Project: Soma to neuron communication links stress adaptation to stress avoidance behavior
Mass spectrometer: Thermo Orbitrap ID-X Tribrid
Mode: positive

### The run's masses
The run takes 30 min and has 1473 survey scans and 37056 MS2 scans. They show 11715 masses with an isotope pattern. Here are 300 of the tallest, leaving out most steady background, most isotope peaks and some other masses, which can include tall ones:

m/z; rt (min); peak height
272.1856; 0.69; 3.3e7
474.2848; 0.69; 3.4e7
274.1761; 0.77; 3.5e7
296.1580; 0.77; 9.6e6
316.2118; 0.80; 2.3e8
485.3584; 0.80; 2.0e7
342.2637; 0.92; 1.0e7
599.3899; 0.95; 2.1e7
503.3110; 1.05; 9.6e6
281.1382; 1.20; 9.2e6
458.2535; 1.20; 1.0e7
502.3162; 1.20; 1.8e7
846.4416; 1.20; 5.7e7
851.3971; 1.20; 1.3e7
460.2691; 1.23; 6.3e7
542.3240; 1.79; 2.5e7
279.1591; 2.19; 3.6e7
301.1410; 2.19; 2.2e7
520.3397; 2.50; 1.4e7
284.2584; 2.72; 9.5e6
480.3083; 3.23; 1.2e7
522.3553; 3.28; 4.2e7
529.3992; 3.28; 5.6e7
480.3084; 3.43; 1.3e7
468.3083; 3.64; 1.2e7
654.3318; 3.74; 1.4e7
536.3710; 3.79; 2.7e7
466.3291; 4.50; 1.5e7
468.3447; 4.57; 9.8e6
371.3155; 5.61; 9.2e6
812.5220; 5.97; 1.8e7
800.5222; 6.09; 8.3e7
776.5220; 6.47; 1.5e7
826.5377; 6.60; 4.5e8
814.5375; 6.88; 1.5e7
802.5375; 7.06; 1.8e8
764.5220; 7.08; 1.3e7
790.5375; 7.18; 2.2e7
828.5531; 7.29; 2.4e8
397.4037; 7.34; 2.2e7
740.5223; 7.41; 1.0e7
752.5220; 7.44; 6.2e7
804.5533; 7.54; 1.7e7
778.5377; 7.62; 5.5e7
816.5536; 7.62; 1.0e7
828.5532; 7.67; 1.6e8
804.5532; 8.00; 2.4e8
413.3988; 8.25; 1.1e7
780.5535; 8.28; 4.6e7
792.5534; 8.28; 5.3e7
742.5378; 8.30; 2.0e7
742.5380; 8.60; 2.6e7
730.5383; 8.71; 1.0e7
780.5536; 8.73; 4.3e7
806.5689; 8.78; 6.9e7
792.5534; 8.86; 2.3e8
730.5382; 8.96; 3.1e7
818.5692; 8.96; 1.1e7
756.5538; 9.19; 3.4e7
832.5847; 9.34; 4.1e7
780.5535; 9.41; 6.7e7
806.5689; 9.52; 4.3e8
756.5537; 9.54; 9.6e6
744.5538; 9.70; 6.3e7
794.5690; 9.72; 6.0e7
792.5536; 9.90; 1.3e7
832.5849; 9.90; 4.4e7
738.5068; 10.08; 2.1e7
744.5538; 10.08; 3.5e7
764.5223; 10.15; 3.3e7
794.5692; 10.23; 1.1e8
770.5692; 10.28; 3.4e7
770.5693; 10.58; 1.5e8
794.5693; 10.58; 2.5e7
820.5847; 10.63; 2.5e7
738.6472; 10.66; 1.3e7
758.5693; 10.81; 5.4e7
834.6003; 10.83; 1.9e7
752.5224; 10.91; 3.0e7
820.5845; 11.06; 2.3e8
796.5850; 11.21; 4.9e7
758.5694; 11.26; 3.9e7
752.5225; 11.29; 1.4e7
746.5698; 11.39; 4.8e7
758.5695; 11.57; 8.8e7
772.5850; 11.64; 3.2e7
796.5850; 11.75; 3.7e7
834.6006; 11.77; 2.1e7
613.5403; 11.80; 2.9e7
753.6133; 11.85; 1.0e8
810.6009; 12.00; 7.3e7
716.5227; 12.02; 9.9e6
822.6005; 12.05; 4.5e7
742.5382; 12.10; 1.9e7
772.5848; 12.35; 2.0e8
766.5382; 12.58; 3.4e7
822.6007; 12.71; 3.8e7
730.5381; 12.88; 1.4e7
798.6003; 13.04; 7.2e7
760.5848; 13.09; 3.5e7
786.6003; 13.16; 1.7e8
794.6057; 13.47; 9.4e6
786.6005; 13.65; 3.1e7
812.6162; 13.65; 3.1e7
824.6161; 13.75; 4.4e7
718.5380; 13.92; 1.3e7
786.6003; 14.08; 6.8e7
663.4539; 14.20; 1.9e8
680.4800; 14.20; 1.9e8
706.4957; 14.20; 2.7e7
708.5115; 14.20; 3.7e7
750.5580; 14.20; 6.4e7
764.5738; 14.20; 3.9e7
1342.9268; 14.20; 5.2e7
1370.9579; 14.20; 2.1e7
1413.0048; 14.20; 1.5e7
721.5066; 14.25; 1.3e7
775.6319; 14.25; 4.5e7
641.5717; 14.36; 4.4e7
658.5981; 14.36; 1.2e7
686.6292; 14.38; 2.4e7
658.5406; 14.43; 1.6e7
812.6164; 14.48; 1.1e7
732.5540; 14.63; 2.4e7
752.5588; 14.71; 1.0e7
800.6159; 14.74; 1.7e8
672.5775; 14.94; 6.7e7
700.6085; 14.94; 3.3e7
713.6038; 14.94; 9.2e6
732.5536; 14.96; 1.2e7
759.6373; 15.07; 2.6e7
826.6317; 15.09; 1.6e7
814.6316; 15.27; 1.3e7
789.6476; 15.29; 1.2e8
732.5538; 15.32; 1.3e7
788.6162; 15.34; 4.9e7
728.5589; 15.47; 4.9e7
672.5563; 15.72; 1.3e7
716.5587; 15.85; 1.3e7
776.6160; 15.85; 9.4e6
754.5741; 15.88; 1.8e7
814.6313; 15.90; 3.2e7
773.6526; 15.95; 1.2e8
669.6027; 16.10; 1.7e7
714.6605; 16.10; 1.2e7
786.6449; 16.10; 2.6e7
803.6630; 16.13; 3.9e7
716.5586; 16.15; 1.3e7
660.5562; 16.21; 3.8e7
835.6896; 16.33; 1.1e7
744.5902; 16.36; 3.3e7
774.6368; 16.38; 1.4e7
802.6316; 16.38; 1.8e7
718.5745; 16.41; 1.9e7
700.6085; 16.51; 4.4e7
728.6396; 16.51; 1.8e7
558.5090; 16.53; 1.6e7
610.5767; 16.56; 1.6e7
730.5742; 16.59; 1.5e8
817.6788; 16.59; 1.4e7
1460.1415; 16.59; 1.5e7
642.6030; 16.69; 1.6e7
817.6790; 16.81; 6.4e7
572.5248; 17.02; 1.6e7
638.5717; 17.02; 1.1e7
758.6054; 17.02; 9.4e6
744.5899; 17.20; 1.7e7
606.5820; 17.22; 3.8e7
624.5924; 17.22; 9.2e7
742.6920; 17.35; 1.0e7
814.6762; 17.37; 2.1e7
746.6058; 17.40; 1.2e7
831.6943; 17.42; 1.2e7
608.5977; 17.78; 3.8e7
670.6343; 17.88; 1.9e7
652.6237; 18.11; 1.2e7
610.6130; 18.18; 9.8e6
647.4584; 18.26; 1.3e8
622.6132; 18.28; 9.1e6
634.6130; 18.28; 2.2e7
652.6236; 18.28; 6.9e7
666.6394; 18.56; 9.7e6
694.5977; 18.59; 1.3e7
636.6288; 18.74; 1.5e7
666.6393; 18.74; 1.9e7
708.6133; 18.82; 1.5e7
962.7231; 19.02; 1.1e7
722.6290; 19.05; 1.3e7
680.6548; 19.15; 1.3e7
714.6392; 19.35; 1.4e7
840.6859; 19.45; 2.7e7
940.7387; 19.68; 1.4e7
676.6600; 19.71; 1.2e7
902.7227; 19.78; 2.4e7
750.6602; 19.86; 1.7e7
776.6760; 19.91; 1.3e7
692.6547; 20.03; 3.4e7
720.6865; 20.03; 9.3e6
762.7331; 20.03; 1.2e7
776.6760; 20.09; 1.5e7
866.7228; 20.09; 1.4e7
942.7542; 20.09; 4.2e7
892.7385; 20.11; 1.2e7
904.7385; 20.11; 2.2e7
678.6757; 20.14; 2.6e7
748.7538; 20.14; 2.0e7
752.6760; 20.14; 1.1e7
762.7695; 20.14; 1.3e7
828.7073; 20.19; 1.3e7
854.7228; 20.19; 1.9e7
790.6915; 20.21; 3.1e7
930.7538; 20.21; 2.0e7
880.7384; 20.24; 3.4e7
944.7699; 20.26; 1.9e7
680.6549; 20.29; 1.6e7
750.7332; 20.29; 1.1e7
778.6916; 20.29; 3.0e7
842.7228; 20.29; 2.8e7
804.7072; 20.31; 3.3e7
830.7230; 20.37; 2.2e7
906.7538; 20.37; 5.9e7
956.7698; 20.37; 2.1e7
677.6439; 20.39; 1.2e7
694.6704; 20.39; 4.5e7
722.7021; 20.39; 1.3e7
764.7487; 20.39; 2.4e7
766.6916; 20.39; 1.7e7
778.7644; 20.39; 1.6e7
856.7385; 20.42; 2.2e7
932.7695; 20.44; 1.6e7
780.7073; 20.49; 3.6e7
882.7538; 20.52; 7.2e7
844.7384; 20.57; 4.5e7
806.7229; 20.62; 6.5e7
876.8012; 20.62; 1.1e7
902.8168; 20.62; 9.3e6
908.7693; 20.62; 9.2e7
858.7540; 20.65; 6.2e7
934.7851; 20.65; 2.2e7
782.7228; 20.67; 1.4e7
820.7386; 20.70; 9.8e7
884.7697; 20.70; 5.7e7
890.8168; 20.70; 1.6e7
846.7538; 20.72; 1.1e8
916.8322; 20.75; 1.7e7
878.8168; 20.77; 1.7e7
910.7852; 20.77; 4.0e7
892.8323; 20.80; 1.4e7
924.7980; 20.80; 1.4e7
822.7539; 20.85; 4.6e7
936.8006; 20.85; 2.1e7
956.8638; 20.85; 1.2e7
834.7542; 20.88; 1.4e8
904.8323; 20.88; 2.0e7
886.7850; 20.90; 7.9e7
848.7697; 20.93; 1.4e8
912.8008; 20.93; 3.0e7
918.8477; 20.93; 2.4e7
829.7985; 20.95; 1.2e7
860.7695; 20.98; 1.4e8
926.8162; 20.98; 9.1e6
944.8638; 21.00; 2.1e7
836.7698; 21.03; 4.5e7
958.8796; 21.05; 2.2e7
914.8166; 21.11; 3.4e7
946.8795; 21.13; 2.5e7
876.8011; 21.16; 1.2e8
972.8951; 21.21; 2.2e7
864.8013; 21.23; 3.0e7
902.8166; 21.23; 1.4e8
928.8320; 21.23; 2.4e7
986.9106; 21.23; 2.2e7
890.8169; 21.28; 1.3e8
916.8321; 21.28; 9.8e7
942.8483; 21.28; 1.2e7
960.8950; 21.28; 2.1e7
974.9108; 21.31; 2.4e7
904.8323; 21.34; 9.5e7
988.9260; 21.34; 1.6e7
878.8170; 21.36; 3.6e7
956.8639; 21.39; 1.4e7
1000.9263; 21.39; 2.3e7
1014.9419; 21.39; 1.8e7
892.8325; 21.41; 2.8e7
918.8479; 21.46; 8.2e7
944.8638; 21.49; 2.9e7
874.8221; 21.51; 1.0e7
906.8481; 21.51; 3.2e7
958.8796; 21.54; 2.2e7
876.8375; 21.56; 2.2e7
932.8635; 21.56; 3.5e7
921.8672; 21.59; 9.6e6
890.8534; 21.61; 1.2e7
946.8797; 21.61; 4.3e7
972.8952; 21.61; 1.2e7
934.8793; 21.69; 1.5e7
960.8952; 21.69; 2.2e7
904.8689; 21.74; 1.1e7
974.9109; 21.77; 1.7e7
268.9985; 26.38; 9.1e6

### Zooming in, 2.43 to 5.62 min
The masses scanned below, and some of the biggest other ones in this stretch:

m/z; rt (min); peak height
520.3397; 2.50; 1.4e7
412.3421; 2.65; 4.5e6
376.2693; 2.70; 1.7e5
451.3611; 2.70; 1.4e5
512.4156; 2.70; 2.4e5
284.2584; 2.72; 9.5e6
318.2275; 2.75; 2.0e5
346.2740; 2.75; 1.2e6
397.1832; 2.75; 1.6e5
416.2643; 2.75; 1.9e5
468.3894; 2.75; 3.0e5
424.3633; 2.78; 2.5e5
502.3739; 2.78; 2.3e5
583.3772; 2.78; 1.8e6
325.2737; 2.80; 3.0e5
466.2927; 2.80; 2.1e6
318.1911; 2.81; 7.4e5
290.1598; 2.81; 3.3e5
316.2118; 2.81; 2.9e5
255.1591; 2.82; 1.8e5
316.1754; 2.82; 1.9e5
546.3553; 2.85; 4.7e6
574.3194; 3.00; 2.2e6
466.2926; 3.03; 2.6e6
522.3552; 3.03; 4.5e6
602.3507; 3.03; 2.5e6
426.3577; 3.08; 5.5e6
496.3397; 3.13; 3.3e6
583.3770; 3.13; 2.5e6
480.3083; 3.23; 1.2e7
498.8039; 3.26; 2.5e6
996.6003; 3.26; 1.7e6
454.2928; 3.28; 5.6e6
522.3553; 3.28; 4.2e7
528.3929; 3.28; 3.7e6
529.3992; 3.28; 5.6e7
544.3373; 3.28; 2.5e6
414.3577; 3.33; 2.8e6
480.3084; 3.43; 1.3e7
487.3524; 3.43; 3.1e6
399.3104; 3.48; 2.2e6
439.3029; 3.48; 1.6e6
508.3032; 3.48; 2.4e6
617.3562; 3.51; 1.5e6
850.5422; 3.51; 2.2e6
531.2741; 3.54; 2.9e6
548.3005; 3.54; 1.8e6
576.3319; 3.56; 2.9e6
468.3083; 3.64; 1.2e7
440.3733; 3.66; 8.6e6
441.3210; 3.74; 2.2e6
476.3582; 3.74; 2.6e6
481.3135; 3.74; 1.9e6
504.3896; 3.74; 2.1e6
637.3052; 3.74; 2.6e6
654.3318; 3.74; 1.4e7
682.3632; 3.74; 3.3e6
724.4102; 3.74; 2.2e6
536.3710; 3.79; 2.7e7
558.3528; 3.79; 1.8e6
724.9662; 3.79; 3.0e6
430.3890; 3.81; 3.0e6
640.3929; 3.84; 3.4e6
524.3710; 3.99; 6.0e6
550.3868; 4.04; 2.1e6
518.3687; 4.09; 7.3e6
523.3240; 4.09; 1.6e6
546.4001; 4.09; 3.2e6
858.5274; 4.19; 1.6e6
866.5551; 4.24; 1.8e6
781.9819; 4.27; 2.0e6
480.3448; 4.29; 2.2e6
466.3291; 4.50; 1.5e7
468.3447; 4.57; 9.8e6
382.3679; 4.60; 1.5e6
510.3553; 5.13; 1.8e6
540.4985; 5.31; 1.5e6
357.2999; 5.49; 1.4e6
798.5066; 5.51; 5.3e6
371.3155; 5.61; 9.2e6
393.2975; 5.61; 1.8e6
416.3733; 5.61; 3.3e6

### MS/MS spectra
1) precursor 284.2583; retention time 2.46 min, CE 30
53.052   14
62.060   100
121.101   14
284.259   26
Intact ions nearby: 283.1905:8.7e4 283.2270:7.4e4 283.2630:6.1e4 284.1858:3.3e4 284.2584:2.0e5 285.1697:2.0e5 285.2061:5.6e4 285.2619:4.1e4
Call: Ion formula C17H34NO2+; adduct and structure open.
Annotated peaks: 284.259 C17H34NO2+ (precursor); 121.101 C9H13+; 62.060 C2H8NO+

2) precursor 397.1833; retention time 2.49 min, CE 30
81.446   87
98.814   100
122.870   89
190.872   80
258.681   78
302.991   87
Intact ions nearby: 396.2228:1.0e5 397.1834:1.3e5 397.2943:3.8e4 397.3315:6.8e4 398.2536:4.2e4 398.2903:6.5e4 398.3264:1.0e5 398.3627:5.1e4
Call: Tentative composition C18H30NaO8+. This ion alone may not settle the call. Some main peaks are unassigned, so the spectrum may be mixed. The spectrum may be mixed.

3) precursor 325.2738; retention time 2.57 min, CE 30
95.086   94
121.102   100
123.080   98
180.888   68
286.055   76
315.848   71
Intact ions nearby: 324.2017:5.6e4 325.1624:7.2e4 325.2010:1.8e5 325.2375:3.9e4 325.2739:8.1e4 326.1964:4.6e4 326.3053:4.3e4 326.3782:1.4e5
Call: Ion formula C20H37O3+; adduct and structure open.
Annotated peaks: 123.080 C8H11O+; 121.102 C9H13+; 95.086 C7H11+

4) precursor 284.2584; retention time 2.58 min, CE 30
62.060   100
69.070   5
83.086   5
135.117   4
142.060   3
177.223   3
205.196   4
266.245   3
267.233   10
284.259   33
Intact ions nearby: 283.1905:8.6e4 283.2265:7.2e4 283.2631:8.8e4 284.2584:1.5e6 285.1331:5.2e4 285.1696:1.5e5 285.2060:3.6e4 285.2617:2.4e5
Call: Lipid: NAE 15:1 (C17H33NO2, [M+H]+).
Annotated peaks: 284.259 C17H34NO2+ (precursor); 83.086 C6H11+; 69.070 C5H9+; 62.060 C2H8NO+

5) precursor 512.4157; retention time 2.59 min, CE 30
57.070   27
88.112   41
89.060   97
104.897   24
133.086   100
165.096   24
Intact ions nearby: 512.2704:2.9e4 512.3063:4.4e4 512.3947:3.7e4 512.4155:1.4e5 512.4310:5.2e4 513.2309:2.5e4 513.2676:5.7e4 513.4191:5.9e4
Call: Ion formula C26H58NO8+; adduct and structure open. Class: Organooxygen compounds.
Annotated peaks: 133.086 C6H13O3+; 89.060 C4H9O2+; 57.070 C4H9+

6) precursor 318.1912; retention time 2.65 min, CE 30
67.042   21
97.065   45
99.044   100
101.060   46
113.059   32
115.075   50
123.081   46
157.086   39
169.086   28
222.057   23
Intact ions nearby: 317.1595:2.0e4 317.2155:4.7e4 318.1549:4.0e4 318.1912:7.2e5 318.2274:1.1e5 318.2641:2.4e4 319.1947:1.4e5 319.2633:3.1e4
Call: Tentative composition C15H28NO6+.
Annotated peaks: 169.086 C9H13O3+ (C6H15NO3 lost); 157.086 C8H13O3+ (C7H15NO3 lost); 123.081 C8H11O+ (C7H17NO5 lost); 115.075 C6H11O2+; 113.059 C6H9O2+; 101.060 C5H9O2+; 99.044 C5H7O2+; 97.065 C6H9O+

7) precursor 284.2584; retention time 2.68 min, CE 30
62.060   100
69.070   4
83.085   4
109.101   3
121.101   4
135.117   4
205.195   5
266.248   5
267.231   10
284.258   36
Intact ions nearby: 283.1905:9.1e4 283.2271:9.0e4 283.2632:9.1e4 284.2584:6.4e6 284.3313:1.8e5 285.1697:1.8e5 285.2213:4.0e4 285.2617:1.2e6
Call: Fragments are those of a N-acylethanolamine. Mass fits NAE 15:1, C17H33NO2, as [M+H]+.
Annotated peaks: 284.258 C17H34NO2+ (precursor); 267.231 C17H31O2+ (NH3 lost); 266.248 C17H32NO+ (H2O lost); 205.195 C15H25+; 135.117 C10H15+; 69.070 C5H9+; 62.060 C2H8NO+

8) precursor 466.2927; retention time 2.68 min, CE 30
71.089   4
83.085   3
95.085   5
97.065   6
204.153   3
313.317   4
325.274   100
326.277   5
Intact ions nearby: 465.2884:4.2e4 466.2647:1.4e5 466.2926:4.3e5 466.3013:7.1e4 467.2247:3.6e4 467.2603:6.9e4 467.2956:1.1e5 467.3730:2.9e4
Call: Fragments are those of a lysophosphatidylethanolamine. Mass fits LPE 17:1, C22H44NO7P, as [M+H]+.
Annotated peaks: 325.274 C20H37O3+ (C2H8NO4P lost); 97.065 C6H9O+; 95.085 C7H11+

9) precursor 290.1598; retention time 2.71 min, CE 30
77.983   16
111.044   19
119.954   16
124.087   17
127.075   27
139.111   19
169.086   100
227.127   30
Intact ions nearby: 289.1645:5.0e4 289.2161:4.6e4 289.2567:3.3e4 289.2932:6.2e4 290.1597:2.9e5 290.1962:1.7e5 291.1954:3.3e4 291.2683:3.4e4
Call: Ion C13H24NO6+, likely [M+NH4]+ of C13H20O6; structure open.
Annotated peaks: 227.127 C12H19O4+ (CH5NO2 lost); 169.086 C9H13O3+ (C4H11NO3 lost); 139.111 C9H15O+ (C4H9NO5 lost); 127.075 C7H11O2+ (C6H13NO4 lost); 111.044 C6H7O2+ (C7H17NO4 lost)

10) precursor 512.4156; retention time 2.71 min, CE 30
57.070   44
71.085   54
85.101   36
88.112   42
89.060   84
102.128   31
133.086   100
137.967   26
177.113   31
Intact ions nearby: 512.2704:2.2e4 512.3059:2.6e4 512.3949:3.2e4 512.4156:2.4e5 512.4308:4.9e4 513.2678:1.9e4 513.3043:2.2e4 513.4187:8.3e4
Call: Ion formula C26H58NO8+; adduct and structure open. Class: Organooxygen compounds.
Annotated peaks: 133.086 C6H13O3+; 89.060 C4H9O2+; 85.101 C6H13+; 71.085 C5H11+; 57.070 C4H9+

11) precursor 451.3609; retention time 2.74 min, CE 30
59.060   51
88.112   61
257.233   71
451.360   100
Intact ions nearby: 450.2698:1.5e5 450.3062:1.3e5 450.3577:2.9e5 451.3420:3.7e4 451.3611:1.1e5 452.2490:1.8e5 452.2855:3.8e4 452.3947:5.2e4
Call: Ion formula C27H48NO4+; adduct and structure open. What was isolated is the M+1 isotope of that ion. The spectrum may be mixed.

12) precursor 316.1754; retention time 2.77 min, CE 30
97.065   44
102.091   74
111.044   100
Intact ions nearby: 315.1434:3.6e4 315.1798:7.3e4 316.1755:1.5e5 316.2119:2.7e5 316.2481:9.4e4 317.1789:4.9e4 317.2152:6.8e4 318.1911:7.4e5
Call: Ion formula C15H26NO6+; adduct and structure open.
Annotated peaks: 111.044 C6H7O2+; 102.091 C5H12NO+; 97.065 C6H9O+

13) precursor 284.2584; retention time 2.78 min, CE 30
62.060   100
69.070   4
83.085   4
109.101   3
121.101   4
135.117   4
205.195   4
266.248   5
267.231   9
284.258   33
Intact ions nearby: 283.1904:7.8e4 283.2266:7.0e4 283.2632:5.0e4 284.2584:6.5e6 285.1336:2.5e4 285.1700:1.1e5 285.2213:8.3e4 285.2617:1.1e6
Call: [M+H]+ of NAE 15:1, C17H33NO2 (rule-based lipid annotation).
Annotated peaks: 284.258 C17H34NO2+ (precursor); 267.231 C17H31O2+ (NH3 lost); 266.248 C17H32NO+ (H2O lost); 135.117 C10H15+; 121.101 C9H13+; 62.060 C2H8NO+

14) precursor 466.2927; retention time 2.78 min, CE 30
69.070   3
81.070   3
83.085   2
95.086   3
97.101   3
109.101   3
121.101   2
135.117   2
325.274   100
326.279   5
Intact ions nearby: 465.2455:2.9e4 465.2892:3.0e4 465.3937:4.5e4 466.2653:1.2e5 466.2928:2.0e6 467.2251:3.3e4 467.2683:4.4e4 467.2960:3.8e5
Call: Fragments are those of a lysophosphatidylethanolamine. Mass fits LPE 17:1, C22H44NO7P, as [M+H]+.
Annotated peaks: 325.274 C20H37O3+ (C2H8NO4P lost)

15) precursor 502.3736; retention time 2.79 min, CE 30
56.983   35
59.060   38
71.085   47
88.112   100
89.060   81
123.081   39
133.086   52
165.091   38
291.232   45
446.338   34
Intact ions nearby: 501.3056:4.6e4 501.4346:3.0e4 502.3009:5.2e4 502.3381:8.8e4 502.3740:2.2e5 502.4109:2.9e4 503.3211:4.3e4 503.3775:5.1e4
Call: Tentative composition C27H52NO7+.
Annotated peaks: 165.091 C10H13O2+; 123.081 C8H11O+; 71.085 C5H11+

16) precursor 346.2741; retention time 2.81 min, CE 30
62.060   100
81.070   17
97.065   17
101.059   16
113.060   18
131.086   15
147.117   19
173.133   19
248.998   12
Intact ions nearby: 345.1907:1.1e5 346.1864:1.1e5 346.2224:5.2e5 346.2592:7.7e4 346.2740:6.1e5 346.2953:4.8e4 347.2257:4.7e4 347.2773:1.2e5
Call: Tentatively the lipid NAE 20:5 (C22H35NO2, [M+H]+). The spectrum may be mixed.
Annotated peaks: 173.133 C13H17+ (C9H19NO2 lost); 147.117 C11H15+ (C11H21NO2 lost); 131.086 C10H11+; 113.060 C6H9O2+; 101.059 C5H9O2+; 97.065 C6H9O+; 81.070 C6H9+; 62.060 C2H8NO+

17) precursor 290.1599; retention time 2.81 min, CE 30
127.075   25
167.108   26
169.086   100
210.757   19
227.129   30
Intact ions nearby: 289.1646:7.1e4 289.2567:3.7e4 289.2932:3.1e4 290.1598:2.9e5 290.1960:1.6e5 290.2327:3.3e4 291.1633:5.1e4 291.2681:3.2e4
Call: Ion formula C13H24NO6+; adduct and structure open. This scan alone may not settle the call.
Annotated peaks: 169.086 C9H13O3+ (C4H11NO3 lost); 127.075 C7H11O2+ (C6H13NO4 lost)

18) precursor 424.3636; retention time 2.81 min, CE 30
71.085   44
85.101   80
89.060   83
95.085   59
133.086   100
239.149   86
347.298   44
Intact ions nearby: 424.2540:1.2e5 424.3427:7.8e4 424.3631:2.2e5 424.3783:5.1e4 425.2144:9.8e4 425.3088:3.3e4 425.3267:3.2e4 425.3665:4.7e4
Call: Likely Laureth-5, CCCCCCCCCCCCOCCOCCOCCOCCOCCO or a close isomer (C22H46O6, [M+NH4]+). Class: Organooxygen compounds. The spectrum may be mixed.
Annotated peaks: 239.149 C10H23O6+ (C12H27N lost); 95.085 C7H11+; 85.101 C6H13+; 71.085 C5H11+
Candidates for C22H46O6 [M+NH4]+, with the chance of each: 29% Laureth-5, CCCCCCCCCCCCOCCOCCOCCOCCOCCO; 17% CCCCCCCCCCC(C)OCCOCCOCCOCCOCCO; 54% other

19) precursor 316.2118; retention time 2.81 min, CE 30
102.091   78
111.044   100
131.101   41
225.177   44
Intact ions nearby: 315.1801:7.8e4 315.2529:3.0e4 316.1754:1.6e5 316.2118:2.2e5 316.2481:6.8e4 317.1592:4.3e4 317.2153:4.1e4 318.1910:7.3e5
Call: Ion formula C16H30NO5+; adduct and structure open.
Annotated peaks: 111.044 C6H7O2+; 102.091 C5H12NO+

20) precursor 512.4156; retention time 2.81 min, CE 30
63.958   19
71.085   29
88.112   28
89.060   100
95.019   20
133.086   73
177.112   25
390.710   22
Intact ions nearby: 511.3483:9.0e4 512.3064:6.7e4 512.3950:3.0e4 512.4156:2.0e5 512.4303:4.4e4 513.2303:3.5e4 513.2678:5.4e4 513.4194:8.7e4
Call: Ion formula C26H58NO8+; adduct and structure open. Class: Organooxygen compounds.
Annotated peaks: 177.112 C8H17O4+; 133.086 C6H13O3+; 89.060 C4H9O2+; 71.085 C5H11+

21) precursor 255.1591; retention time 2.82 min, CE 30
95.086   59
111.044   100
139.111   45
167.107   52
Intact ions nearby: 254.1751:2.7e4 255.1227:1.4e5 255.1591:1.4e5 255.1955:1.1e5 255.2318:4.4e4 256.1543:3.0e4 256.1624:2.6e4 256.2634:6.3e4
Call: Ion formula C14H23O4+; adduct and structure open.
Annotated peaks: 167.107 C10H15O2+ (C4H8O2 lost); 139.111 C9H15O+ (C5H8O3 lost); 111.044 C6H7O2+ (C8H16O2 lost); 95.086 C7H11+ (C7H12O4 lost)

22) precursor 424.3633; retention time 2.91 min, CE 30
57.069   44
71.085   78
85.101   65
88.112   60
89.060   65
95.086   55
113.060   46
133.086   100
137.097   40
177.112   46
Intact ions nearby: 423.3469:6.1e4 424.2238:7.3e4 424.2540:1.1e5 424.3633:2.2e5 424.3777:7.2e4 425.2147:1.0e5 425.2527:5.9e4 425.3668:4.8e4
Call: Ion formula C22H50NO6+; adduct and structure open. Class: Organooxygen compounds.
Annotated peaks: 137.097 C9H13O+; 113.060 C6H9O2+; 95.086 C7H11+; 85.101 C6H13+; 71.085 C5H11+; 57.069 C4H9+

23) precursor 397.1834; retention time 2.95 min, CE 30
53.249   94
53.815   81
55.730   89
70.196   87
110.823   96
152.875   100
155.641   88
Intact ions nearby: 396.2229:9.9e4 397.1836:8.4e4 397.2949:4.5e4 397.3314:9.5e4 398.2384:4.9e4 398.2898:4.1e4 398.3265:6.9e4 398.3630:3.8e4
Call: Tentative composition C18H30NaO8+. This ion alone may not settle the call. Some main peaks are unassigned, so the spectrum may be mixed. The spectrum may be mixed.

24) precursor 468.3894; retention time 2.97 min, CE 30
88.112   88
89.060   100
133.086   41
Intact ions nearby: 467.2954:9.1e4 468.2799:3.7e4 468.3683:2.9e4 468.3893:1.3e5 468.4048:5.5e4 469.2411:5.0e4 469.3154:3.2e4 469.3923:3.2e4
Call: Tentative composition C24H54NO7+. This scan alone may not settle the call. The spectrum may be mixed.

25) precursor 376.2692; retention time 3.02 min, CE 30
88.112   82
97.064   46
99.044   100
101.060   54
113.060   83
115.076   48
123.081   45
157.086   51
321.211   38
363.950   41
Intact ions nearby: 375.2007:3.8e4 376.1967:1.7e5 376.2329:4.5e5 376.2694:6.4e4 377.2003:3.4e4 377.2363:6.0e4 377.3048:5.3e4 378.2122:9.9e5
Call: Tentative composition C19H38NO6+. The spectrum may be mixed.
Annotated peaks: 157.086 C8H13O3+; 123.081 C8H11O+; 115.076 C6H11O2+; 113.060 C6H9O2+; 101.060 C5H9O2+; 99.044 C5H7O2+; 97.064 C6H9O+; 88.112 C5H14N+

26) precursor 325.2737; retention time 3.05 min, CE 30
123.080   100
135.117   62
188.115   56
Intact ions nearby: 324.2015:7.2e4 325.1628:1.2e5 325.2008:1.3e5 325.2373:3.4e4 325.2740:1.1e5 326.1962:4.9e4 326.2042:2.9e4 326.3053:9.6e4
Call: Ion formula C20H37O3+; adduct and structure open.
Annotated peaks: 135.117 C10H15+ (C10H22O3 lost); 123.080 C8H11O+

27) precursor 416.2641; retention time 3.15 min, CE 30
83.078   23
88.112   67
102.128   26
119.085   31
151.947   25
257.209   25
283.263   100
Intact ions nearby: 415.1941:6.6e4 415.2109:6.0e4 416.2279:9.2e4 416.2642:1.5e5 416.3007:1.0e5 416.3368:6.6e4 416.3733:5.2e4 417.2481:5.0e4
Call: By mass alone: 119.085 C9H11+, 102.128 C6H16N+, 88.112 C5H14N+. The spectrum may be mixed.

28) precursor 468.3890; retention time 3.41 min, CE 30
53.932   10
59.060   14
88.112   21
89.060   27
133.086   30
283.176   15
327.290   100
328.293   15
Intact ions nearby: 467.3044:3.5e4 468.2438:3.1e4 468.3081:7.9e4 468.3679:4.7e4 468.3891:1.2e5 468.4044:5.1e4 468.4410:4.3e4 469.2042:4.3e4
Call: Ion formula C24H54NO7+; adduct and structure open. Some main peaks are unassigned, so the spectrum may be mixed. The spectrum may be mixed.

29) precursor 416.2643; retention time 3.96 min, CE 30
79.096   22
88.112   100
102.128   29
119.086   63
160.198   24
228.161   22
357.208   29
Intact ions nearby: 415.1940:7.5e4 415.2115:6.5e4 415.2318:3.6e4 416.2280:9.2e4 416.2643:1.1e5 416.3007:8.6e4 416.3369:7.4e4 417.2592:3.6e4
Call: By mass alone: 119.086 C9H11+, 102.128 C6H16N+, 88.112 C5H14N+. The spectrum may be mixed.

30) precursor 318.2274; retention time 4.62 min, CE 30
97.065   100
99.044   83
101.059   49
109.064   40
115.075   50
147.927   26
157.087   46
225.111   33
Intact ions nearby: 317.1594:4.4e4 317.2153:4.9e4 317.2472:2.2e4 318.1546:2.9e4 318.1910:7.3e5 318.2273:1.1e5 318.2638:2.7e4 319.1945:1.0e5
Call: Tentative composition C16H32NO5+. The spectrum may be mixed.
Annotated peaks: 157.087 C8H13O3+ (C8H19NO2 lost); 115.075 C6H11O2+; 109.064 C7H9O+; 101.059 C5H9O2+; 99.044 C5H7O2+; 97.065 C6H9O+

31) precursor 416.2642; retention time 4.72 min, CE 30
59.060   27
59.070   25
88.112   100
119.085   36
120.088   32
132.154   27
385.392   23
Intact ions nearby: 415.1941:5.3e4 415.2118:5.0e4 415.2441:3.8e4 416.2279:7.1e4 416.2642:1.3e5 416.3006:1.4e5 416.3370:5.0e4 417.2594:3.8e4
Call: By mass alone: 119.085 C9H11+, 88.112 C5H14N+, 59.060 C2H7N2+. The spectrum may be mixed.

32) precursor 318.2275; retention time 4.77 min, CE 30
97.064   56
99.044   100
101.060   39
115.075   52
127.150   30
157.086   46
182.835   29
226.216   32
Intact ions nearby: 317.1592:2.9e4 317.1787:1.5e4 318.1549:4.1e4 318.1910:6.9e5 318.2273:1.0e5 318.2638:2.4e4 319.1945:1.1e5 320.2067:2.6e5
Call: Tentative composition C16H32NO5+. The spectrum may be mixed.
Annotated peaks: 226.216 C14H28NO+ (C2H4O4 lost); 157.086 C8H13O3+ (C8H19NO2 lost); 115.075 C6H11O2+; 101.060 C5H9O2+; 99.044 C5H7O2+; 97.064 C6H9O+

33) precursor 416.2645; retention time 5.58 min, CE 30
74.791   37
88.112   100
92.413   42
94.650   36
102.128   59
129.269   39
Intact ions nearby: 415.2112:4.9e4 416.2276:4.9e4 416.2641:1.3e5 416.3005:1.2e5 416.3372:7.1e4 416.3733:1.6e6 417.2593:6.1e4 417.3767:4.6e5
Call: Tentative composition C21H38NO7+. This ion alone may not settle the call. The spectrum may be mixed.
Annotated peaks: 102.128 C6H16N+; 88.112 C5H14N+

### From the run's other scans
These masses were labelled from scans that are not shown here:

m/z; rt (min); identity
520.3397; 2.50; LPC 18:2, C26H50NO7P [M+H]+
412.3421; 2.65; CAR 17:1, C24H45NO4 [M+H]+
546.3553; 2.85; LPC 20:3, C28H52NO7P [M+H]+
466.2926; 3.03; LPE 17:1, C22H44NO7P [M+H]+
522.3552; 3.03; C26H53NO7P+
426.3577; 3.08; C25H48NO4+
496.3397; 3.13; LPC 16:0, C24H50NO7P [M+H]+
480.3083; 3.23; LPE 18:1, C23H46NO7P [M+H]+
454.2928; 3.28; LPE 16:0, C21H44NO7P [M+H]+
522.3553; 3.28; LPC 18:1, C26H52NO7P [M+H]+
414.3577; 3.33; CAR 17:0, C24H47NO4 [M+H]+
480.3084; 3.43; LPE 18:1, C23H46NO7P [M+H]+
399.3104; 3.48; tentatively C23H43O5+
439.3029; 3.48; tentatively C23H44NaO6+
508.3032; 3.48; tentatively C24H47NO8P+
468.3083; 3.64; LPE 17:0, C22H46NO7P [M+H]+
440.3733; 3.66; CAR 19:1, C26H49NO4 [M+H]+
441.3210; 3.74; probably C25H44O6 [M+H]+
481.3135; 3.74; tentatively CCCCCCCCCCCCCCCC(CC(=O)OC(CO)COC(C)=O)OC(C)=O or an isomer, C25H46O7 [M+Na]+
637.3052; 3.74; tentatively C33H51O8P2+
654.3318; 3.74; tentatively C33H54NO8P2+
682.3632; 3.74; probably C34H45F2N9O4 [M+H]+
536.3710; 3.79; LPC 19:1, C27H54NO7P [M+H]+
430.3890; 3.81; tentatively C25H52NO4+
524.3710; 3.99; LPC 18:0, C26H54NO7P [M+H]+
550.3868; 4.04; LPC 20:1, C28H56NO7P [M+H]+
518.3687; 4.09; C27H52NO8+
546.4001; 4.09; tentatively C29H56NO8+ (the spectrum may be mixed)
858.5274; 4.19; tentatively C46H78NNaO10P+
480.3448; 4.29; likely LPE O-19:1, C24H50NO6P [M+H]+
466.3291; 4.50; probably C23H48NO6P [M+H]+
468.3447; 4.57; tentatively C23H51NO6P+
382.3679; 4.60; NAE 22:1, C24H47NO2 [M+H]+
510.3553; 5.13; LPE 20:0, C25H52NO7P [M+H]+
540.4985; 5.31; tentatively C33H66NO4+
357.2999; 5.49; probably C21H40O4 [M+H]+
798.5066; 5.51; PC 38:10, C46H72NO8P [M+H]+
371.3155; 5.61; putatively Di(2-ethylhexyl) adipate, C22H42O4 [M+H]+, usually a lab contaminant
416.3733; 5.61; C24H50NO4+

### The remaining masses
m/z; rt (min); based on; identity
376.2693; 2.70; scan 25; tentatively C19H38NO6+ (the spectrum may be mixed)
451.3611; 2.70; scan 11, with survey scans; probably an isotope peak of 450.3578
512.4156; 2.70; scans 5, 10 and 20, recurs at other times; C26H58NO8+ (perhaps background, or a peak's tail)
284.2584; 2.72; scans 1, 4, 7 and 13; NAE 15:1, C17H33NO2 [M+H]+
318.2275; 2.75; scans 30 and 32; tentatively C16H32NO5+ (the spectrum may be mixed)
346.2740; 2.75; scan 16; tentatively NAE 20:5, C22H35NO2 [M+H]+ (the spectrum may be mixed)
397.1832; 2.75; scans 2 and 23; tentatively C18H30NaO8+ (the spectrum may be mixed)
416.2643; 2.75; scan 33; tentatively C21H38NO7+ (the spectrum may be mixed)
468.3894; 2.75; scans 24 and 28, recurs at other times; tentatively C24H54NO7+ (the spectrum may be mixed) (perhaps background, or a peak's tail)
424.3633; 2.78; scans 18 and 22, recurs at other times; likely Laureth-5 or an isomer, C22H46O6 [M+NH4]+ (the spectrum may be mixed), usually a lab contaminant (perhaps background, or a peak's tail)
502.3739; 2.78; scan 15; tentatively C27H52NO7+
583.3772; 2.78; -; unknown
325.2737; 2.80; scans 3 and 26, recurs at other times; C20H37O3+ (perhaps background, or a peak's tail)
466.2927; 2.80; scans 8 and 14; LPE 17:1, C22H44NO7P [M+H]+
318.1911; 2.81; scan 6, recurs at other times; tentatively C15H28NO6+ (perhaps background, or a peak's tail)
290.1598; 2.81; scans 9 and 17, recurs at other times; probably C13H20O6 [M+NH4]+ (perhaps background, or a peak's tail)
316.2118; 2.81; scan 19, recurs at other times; C16H30NO5+ (perhaps background, or a peak's tail)
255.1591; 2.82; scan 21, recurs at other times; C14H23O4+ (perhaps background, or a peak's tail)
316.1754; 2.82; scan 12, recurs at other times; C15H26NO6+ (perhaps background, or a peak's tail)
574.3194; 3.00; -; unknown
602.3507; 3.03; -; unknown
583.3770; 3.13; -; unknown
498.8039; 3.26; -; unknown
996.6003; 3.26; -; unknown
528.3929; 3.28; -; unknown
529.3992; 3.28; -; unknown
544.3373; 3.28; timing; probably [M+Na]+ of the molecule that gives 522.3553 (LPC 18:1)
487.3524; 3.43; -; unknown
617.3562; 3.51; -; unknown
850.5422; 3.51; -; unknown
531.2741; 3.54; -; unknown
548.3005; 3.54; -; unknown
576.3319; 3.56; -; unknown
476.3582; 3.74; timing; probably [M+NH4]+ of the molecule that gives 481.3135 (C25H46O7)
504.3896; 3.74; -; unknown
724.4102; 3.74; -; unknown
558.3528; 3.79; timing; probably [M+Na]+ of the molecule that gives 536.3710 (LPC 19:1)
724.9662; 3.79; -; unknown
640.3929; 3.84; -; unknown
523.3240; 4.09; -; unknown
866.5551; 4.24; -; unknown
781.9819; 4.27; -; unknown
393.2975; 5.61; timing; probably [M+Na]+ of the molecule that gives 371.3155 (putatively Di(2-ethylhexyl) adipate), usually a lab contaminant

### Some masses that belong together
- At 3.28 min, 2 masses probably come from one molecule, LPC 18:1 (C26H52NO7P): 522.3553 [M+H]+ and 544.3373 [M+Na]+.
- At 3.74 min, 2 masses probably come from one molecule, tentatively CCCCCCCCCCCCCCCC(CC(=O)OC(CO)COC(C)=O)OC(C)=O or an isomer (C25H46O7): 481.3135 [M+Na]+ and 476.3582 [M+NH4]+.
- At 3.79 min, 2 masses probably come from one molecule, LPC 19:1 (C27H54NO7P): 536.3710 [M+H]+ and 558.3528 [M+Na]+.
- At 5.61 min, 2 masses probably come from one molecule, putatively Di(2-ethylhexyl) adipate (C22H42O4), usually a lab contaminant: 371.3155 [M+H]+ and 393.2975 [M+Na]+.